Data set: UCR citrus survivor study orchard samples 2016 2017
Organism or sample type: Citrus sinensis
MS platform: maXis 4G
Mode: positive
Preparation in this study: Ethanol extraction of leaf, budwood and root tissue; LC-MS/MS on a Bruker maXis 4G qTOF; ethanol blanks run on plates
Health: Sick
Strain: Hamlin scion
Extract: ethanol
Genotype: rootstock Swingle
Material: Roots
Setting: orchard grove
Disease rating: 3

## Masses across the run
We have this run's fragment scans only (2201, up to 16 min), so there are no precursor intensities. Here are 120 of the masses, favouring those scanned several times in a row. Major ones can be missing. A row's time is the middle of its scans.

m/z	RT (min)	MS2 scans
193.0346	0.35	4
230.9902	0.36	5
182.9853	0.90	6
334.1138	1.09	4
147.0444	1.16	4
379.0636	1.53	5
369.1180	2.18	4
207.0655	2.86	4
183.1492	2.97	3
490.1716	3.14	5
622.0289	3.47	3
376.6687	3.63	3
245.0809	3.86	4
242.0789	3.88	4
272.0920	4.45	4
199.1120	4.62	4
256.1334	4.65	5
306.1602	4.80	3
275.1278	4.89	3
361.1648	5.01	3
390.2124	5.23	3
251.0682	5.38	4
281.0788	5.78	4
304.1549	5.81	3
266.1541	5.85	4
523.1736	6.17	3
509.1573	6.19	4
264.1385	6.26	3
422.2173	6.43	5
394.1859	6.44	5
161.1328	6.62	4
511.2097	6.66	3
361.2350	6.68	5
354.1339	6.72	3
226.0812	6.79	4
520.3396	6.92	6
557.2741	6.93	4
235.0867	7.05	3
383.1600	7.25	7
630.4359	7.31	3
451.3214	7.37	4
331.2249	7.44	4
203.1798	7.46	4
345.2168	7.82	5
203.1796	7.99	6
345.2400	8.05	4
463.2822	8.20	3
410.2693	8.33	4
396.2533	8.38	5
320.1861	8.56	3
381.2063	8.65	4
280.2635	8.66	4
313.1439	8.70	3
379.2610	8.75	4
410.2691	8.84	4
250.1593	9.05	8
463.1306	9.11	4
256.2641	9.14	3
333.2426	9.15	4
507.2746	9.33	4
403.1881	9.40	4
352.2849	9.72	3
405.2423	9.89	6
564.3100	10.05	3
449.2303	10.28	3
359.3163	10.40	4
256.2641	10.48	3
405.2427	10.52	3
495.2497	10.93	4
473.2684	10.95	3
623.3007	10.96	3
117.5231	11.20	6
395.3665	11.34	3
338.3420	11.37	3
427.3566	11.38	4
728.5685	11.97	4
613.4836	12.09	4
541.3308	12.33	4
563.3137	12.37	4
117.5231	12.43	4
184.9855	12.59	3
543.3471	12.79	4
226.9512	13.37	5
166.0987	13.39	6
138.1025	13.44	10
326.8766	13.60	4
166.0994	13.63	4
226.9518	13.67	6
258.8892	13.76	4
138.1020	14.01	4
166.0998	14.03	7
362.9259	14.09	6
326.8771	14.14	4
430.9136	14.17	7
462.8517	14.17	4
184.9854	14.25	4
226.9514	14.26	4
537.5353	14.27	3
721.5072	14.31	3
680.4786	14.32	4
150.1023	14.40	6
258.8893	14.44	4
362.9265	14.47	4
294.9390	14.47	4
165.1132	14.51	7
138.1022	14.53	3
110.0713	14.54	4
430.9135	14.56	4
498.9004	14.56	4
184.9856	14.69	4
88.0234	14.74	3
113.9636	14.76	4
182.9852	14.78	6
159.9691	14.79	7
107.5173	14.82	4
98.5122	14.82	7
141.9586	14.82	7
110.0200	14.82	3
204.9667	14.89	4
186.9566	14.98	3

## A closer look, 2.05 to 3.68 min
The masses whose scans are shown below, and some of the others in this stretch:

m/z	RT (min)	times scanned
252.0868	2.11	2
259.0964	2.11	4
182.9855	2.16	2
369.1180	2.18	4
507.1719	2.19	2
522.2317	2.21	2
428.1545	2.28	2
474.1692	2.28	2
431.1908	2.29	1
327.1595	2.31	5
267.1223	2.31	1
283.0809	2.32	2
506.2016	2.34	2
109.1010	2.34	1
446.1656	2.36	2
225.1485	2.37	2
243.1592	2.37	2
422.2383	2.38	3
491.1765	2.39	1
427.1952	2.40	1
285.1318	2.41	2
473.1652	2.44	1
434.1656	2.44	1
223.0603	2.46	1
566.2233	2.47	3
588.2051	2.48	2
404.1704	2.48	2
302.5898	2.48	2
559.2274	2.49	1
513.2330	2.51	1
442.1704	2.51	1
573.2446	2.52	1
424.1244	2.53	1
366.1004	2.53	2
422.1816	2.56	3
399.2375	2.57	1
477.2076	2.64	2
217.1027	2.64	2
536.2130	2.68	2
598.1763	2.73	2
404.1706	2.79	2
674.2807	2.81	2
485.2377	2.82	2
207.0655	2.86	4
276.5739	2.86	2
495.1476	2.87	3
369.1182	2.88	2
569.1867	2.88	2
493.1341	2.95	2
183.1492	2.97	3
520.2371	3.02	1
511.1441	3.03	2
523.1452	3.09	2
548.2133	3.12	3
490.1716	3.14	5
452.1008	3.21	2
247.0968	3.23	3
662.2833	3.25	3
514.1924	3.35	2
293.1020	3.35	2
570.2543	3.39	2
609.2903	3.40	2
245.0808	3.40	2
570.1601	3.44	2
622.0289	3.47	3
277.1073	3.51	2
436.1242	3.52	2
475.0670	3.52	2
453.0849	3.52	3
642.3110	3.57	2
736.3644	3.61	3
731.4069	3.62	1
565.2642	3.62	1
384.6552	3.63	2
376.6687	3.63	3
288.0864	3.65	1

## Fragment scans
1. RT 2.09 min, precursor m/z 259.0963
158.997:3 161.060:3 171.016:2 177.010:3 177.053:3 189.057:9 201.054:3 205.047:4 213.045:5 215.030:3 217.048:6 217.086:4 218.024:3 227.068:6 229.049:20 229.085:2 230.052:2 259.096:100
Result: Ion formula C15H15O4+; adduct and structure open.

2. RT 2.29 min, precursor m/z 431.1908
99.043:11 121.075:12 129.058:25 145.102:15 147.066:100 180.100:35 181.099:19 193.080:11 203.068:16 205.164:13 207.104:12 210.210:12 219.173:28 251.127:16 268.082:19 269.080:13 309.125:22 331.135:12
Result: Best ion formula, uncertain: C20H31O10+. This scan alone may not settle the call.
Peaks:
- 99.043 C5H7O2+
- 145.102 C11H13+
- 147.066 C6H11O4+
- 219.173 C15H23O+
- 251.127 C14H19O4+ loss of C6H12O6

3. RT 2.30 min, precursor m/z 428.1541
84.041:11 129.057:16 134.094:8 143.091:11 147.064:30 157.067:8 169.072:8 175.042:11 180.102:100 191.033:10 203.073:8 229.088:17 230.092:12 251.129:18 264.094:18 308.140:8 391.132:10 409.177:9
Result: Best ion formula, uncertain: C19H26NO10+. This scan alone may not settle the call.
Peaks:
- 169.072 C5H13O6+
- 180.102 C10H14NO2+
- 191.033 C10H7O4+
- 229.088 C14H13O3+ loss of C5H13NO7
- 251.129 C14H19O4+ loss of C5H7NO6

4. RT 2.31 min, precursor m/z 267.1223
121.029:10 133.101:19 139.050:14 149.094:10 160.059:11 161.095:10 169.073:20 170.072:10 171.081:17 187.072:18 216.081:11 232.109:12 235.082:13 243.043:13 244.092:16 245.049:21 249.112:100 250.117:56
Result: Ion formula C14H19O5+; adduct and structure open. Much of the strong signal is not assigned to this ion.

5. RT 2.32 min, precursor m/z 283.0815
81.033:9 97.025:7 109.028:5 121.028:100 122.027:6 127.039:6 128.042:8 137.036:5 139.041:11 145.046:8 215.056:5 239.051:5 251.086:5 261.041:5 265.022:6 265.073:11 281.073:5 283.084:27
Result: Likely formula C13H14O7 ([M+H]+, ion C13H15O7+).
Peaks:
- 81.033 C5H5O+
- 109.028 C6H5O2+ loss of C7H10O5
- 121.028 C7H5O2+ loss of C6H10O5
- 127.039 C6H7O3+ loss of C7H8O4
- 215.056 C9H11O6+ loss of C4H4O
- 265.073 C13H13O6+ loss of H2O
- 283.084 C13H15O7+ (precursor)

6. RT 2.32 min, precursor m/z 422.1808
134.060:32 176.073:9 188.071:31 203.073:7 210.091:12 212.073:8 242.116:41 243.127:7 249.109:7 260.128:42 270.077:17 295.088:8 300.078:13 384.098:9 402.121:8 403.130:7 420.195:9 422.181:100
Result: Best ion formula, uncertain: C21H28NO8+.
Peaks:
- 134.060 C8H8NO+
- 188.071 C11H10NO2+
- 210.091 C14H12NO+
- 242.116 C15H16NO2+ loss of C6H12O6
- 260.128 C15H18NO3+ loss of C6H10O5
- 422.181 C21H28NO8+ (precursor)

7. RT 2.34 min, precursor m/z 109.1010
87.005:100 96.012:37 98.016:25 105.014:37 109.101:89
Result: Best ion formula, uncertain: C8H13+. Possibly formed in the source. Much of the strong signal is not assigned to this ion.

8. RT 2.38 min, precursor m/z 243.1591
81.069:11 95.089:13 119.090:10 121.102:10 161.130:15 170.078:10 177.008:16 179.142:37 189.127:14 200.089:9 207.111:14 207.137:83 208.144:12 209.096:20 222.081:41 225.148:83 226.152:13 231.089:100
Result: Likely formula C13H22O4 ([M+H]+, ion C13H23O4+).
Peaks:
- 81.069 C6H9+ loss of C7H14O4
- 121.102 C9H13+ loss of C4H10O4
- 179.142 C12H19O+ loss of CH2O2 + H2O
- 189.127 C13H17O+ loss of 3 H2O
- 207.137 C13H19O2+ loss of 2 H2O
- 225.148 C13H21O3+ loss of H2O

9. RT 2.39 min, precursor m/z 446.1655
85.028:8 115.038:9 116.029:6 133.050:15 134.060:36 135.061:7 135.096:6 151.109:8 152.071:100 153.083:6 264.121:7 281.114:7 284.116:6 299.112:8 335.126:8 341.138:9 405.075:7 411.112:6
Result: Likely formula C19H27NO11 ([M+H]+, ion C19H28NO11+).
Structure candidates for C19H27NO11 [M+H]+, most likely first:
- Lucuminamide, NC(=O)C(OC1OC(COC2OCC(O)C(O)C2O)C(O)C(O)C1O)c1ccccc1 29%
- something else 71%
Peaks:
- 85.028 C4H5O2+
- 115.038 C5H7O3+
- 133.050 C5H9O4+
- 134.060 C8H8NO+
- 152.071 C8H10NO2+
- 299.112 C14H19O7+ loss of C5H9NO4

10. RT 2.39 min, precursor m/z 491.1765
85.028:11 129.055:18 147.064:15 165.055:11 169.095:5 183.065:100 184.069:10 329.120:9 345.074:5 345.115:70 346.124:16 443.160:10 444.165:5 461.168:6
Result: Likely formula C21H30O13 ([M+H]+, ion C21H31O13+). Class: Organooxygen compounds.
Structure candidates for C21H30O13 [M+H]+, most likely first:
- COc1cc(O)c(C(C)=O)c(OC2OC(COC3OC(C)C(O)C(O)C3O)C(O)C(O)C2O)c1 6%
- COc1cc(OC2OC(COC3OC(C)C(O)C(O)C3O)C(O)C(O)C2O)cc(O)c1C(C)=O 5%
- something else 89%
Peaks:
- 85.028 C4H5O2+
- 129.055 C6H9O3+
- 165.055 C9H9O3+
- 183.065 C9H11O4+
- 329.120 C15H21O8+ loss of C6H10O5
- 345.115 C15H21O9+ loss of C6H10O4
- 461.168 C20H29O12+ loss of CH2O

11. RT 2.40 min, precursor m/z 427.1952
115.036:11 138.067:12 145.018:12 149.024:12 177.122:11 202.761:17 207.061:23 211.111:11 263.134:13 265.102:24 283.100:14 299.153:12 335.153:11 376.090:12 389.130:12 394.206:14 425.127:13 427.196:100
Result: Ion formula C19H32NaO9+; adduct and structure open. Another ion of the same compound would help confirm this.

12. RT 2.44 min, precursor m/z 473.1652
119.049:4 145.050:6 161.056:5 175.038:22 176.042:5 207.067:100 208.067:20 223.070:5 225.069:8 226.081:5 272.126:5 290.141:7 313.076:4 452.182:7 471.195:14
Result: Likely formula C21H28O12 ([M+H]+, ion C21H29O12+).
Structure candidates for C21H28O12 [M+H]+, most likely first:
- COc1cc(C=CC(=O)OCC2OC(OC(C)(C)C(=O)O)C(O)C(O)C2O)cc(OC)c1O 20%
- something else 80%
Peaks:
- 119.049 C8H7O+
- 145.050 C6H9O4+
- 175.038 C10H7O3+
- 207.067 C11H11O4+
- 313.076 C10H17O11+ loss of C11H12O

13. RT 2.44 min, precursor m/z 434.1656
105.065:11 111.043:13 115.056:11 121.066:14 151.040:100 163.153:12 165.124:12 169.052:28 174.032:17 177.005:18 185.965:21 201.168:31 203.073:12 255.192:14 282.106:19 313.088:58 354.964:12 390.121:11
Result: Best ion formula, uncertain: C18H28NO11+.
Peaks:
- 111.043 C6H7O2+
- 115.056 C9H7+
- 121.066 C8H9O+
- 151.040 C8H7O3+

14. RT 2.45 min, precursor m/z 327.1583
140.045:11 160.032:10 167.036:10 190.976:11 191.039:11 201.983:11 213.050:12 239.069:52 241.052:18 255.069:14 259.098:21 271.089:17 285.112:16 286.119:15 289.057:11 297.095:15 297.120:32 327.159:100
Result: Ion formula C20H23O4+; adduct and structure open.

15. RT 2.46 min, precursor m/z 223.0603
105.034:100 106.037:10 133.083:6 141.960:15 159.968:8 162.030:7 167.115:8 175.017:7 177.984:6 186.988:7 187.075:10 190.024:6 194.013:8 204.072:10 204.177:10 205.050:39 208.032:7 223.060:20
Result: Likely formula C11H10O5 ([M+H]+, ion C11H11O5+).
Structure candidates for C11H10O5 [M+H]+, most likely first:
- COc1c(C)cc(C(=O)O)c2c1COC2=O 14%
- Isofraxidin, COc1cc2ccc(=O)oc2c(OC)c1O 10%
- Convolvulanic acid B, COc1c(C)cc(C(=O)O)c2c1C(=O)OC2 4%
- something else 72%
Peaks:
- 105.034 C7H5O+ loss of C4H6O4
- 205.050 C11H9O4+ loss of H2O
- 223.060 C11H11O5+ (precursor)

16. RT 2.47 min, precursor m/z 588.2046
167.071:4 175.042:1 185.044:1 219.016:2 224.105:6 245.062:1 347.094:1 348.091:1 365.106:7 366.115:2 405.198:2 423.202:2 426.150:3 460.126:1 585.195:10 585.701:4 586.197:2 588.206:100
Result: Best ion formula, uncertain: C27H35NNaO12+. Another ion of the same compound would help confirm this.
Peaks:
- 167.071 C9H11O3+
- 426.150 C21H25NNaO7+ loss of C6H10O5
- 460.126 C22H22NO10+
- 588.206 C27H35NNaO12+ (precursor)

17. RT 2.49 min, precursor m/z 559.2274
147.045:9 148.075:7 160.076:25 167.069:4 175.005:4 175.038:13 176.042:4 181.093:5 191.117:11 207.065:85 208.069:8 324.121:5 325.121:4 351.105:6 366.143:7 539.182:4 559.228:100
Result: Likely formula C28H34N2O10 ([M+H]+, ion C28H35N2O10+).
Structure candidates for C28H34N2O10 [M+H]+, most likely first:
- CNCCc1c[nH]c2ccc(OC3OC(COC(=O)C=Cc4cc(OC)c(O)c(OC)c4)C(O)C(O)C3O)cc12 (in silico) 16%
- something else 84%
Peaks:
- 147.045 C9H7O2+
- 148.075 C9H10NO+
- 160.076 C10H10NO+
- 175.038 C10H7O3+
- 191.117 C11H15N2O+
- 207.065 C11H11O4+
- 324.121 C19H18NO4+
- 325.121 C11H21N2O9+
- 559.228 C28H35N2O10+ (precursor)

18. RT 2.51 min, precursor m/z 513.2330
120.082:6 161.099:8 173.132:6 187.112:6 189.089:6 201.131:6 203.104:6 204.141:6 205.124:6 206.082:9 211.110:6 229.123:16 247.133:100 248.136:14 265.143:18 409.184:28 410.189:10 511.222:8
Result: Best ion formula, uncertain: C25H37O11+. This scan alone may not settle the call.
Peaks:
- 173.132 C13H17+
- 187.112 C13H15O+
- 229.123 C15H17O2+
- 247.133 C15H19O3+
- 265.143 C15H21O4+
- 409.184 C21H29O8+ loss of C4H8O3

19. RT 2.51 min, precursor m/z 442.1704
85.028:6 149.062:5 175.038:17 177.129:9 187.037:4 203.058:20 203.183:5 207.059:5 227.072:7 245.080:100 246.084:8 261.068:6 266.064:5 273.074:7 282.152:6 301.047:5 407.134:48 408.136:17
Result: Best ion formula, uncertain: C20H28NO10+.
Peaks:
- 85.028 C4H5O2+
- 175.038 C10H7O3+
- 227.072 C14H11O3+
- 245.080 C14H13O4+ loss of C6H15NO6
- 407.134 C20H23O9+ loss of H2O + NH3

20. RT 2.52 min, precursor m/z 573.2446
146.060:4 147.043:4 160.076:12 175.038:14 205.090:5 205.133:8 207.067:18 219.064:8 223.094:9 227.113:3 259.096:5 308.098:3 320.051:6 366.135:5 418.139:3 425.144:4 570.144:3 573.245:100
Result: Best ion formula, uncertain: C29H37N2O10+. This scan alone may not settle the call.
Peaks:
- 146.060 C9H8NO+
- 147.043 C9H7O2+
- 160.076 C10H10NO+
- 175.038 C10H7O3+
- 205.133 C12H17N2O+
- 207.067 C11H11O4+
- 219.064 C12H11O4+
- 223.094 C7H15N2O6+
- 227.113 C8H19O7+
- 259.096 C15H15O4+
- 308.098 C11H18NO9+
- 366.135 C21H20NO5+
- 425.144 C20H25O10+ loss of C9H12N2
- 573.245 C29H37N2O10+ (precursor)

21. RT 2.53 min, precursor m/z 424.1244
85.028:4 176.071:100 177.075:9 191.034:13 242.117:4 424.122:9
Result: Likely formula C19H21NO10 ([M+H]+, ion C19H22NO10+).
Structure candidates for C19H21NO10 [M+H]+, most likely first:
- Cn1c(=O)cc(OC2OC(COC(=O)CC(=O)O)C(O)C(O)C2O)c2ccccc21 (in silico) 14%
- something else 86%
Peaks:
- 85.028 C4H5O2+
- 176.071 C10H10NO2+
- 191.034 C10H7O4+
- 242.117 C15H16NO2+ loss of C4H6O8
- 424.122 C19H22NO10+ (precursor)

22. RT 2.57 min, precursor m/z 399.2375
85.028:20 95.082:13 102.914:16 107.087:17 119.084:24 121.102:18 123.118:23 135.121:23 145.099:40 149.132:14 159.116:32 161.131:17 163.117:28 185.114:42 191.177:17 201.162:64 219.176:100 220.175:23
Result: Likely formula C21H34O7 ([M+H]+, ion C21H35O7+).
Structure candidates for C21H34O7 [M+H]+, most likely first:
- CC1=CC2C(CC1OC1OC(CO)C(O)C(O)C1O)C(C)CC(=O)C2C(C)C 11%
- something else 89%
Peaks:
- 85.028 C4H5O2+
- 107.087 C8H11+
- 119.084 C9H11+
- 121.102 C9H13+
- 123.118 C9H15+
- 149.132 C11H17+
- 159.116 C12H15+
- 161.131 C12H17+
- 219.176 C15H23O+ loss of C6H12O6

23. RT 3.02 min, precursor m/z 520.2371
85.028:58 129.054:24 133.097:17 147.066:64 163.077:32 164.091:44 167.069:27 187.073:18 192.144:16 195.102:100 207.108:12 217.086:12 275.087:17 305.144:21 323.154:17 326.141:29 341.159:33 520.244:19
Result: Best ion formula, uncertain: C23H38NO12+.
Peaks:
- 85.028 C4H5O2+
- 129.054 C6H9O3+
- 147.066 C6H11O4+
- 164.091 C6H14NO4+
- 167.069 C9H11O3+
- 195.102 C11H15O3+
- 217.086 C13H13O3+
- 341.159 C17H25O7+ loss of C6H13NO5
- 520.244 C23H38NO12+ (precursor)

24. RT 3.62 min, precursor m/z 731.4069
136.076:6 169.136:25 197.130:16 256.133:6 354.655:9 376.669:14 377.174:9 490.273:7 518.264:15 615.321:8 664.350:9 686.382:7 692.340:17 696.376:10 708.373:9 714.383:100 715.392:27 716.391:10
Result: Likely formula C35H51N7O9 ([M+NH4]+, ion C35H55N8O9+). This scan alone may not settle the call.
Peaks:
- 136.076 C8H10NO+
- 197.130 C10H17N2O2+
- 518.264 C25H36N5O7+
- 615.321 C29H43N8O7+ loss of C6H12O2
- 664.350 C34H46N7O7+
- 696.376 C35H50N7O8+ loss of H2O + NH3
- 714.383 C35H52N7O9+ loss of NH3

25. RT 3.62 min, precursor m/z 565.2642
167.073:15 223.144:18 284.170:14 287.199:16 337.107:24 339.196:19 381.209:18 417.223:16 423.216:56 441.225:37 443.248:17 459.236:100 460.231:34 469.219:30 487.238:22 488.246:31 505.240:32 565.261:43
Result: Best ion formula, uncertain: C29H41O11+.
Peaks:
- 287.199 C19H27O2+
- 339.196 C22H27O3+
- 423.216 C26H31O5+
- 441.225 C26H33O6+ loss of C3H8O5
- 459.236 C26H35O7+ loss of C3H6O4
- 469.219 C27H33O7+
- 505.240 C27H37O9+ loss of C2H4O2
- 565.261 C29H41O11+ (precursor)

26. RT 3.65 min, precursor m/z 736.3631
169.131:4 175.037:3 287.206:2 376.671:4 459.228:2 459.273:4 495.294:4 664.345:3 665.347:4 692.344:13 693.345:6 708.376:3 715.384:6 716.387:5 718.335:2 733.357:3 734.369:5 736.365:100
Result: Appears at about the same time as scan 24, and the two masses fit one molecule, C35H51N7O9, as [M+NH4]+ there and [M+Na]+ here. The ion is then C35H51N7NaO9+.

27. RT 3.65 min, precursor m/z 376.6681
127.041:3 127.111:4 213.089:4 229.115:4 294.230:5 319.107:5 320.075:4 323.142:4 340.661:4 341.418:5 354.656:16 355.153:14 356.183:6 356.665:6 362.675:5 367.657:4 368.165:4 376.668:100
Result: Likely inorganic or metal-containing ion. This scan alone may not settle the call.

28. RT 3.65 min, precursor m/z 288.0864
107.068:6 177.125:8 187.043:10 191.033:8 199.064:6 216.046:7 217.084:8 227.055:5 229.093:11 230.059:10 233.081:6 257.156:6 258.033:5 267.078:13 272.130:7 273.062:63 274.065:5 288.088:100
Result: Likely formula C15H13NO5 ([M+H]+, ion C15H14NO5+). This scan alone may not settle the call.
Peaks:
- 191.033 C10H7O4+ loss of C5H7NO
- 217.084 C13H13O3+ loss of C2HNO2
- 233.081 C13H13O4+ loss of C2HNO
- 288.088 C15H14NO5+ (precursor)

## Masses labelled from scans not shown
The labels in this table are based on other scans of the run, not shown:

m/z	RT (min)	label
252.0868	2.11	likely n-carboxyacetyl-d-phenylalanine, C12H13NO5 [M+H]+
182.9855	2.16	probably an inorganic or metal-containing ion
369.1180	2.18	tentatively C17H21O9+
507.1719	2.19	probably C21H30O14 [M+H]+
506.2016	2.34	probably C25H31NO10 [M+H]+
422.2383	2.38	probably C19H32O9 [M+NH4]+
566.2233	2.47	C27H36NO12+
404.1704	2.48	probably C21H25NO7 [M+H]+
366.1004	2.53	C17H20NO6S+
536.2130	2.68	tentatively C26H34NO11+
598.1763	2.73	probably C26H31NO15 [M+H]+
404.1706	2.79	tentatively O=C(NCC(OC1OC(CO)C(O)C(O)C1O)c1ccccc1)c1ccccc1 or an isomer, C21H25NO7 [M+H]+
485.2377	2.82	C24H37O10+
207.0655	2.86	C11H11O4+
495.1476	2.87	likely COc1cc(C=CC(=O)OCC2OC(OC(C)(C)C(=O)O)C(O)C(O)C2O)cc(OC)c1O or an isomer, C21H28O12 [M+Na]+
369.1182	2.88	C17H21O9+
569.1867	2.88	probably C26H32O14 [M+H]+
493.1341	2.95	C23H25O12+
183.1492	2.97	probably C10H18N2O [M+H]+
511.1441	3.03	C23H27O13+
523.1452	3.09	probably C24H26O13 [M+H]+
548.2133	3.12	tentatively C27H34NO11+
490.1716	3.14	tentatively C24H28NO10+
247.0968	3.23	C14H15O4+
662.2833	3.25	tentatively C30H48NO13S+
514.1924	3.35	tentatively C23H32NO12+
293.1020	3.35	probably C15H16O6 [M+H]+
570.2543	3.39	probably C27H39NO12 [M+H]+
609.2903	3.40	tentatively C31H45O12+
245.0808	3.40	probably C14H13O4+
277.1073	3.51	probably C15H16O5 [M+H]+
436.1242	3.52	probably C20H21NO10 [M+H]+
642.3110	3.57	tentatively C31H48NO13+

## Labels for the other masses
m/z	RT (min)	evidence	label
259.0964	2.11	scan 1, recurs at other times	probably C15H15O4+ (perhaps background, or a peak's tail)
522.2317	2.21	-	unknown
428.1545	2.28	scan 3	tentatively C19H26NO10+
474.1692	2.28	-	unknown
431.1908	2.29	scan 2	tentatively C20H31O10+
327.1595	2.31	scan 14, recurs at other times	probably C20H23O4+ (perhaps background, or a peak's tail)
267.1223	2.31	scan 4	probably C14H19O5+ (the spectrum may be mixed)
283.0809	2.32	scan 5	probably C13H14O7 [M+H]+
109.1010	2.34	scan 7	tentatively C8H13+ (the spectrum may be mixed)
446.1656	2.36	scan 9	probably C19H27NO11 [M+H]+
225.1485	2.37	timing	probably [M+H-H2O]+ of the molecule that gives 243.1592 (C13H22O4)
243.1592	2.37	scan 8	probably C13H22O4 [M+H]+
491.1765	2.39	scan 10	probably C21H30O13 [M+H]+
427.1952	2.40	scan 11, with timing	probably [M+Na]+ of the molecule that gives 422.2383 (C19H32O9)
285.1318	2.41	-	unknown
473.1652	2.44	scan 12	probably C21H28O12 [M+H]+
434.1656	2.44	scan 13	tentatively C18H28NO11+
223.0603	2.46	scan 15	probably C11H10O5 [M+H]+
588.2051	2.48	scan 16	tentatively C27H35NNaO12+
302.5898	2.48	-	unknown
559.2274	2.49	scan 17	probably C28H34N2O10 [M+H]+
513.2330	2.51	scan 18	tentatively C25H37O11+
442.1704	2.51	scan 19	tentatively C20H28NO10+
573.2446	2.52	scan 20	tentatively C29H37N2O10+
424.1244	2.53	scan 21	probably C19H21NO10 [M+H]+
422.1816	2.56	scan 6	tentatively C21H28NO8+
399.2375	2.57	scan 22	probably C21H34O7 [M+H]+
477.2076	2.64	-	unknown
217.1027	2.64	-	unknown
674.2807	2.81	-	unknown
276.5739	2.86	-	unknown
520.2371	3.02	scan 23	tentatively C23H38NO12+
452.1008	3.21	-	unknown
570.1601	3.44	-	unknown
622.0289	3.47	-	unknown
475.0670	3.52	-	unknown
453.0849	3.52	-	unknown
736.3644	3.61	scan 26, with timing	probably [M+Na]+ of the molecule that gives 731.4069 (C35H51N7O9)
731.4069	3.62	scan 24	probably C35H51N7O9 [M+NH4]+
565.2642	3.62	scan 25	tentatively C29H41O11+
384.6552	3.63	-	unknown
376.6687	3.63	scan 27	probably an inorganic or metal-containing ion
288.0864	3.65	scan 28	probably C15H13NO5 [M+H]+

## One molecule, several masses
- At 2.37 min, 2 masses probably come from one molecule, C13H22O4: 243.1592 [M+H]+ and 225.1485 [M+H-H2O]+.
- At 2.38 min, 2 masses probably come from one molecule, C19H32O9: 422.2383 [M+NH4]+ and 427.1952 [M+Na]+.
- At 3.62 min, 2 masses probably come from one molecule, C35H51N7O9: 731.4069 [M+NH4]+ and 736.3644 [M+Na]+.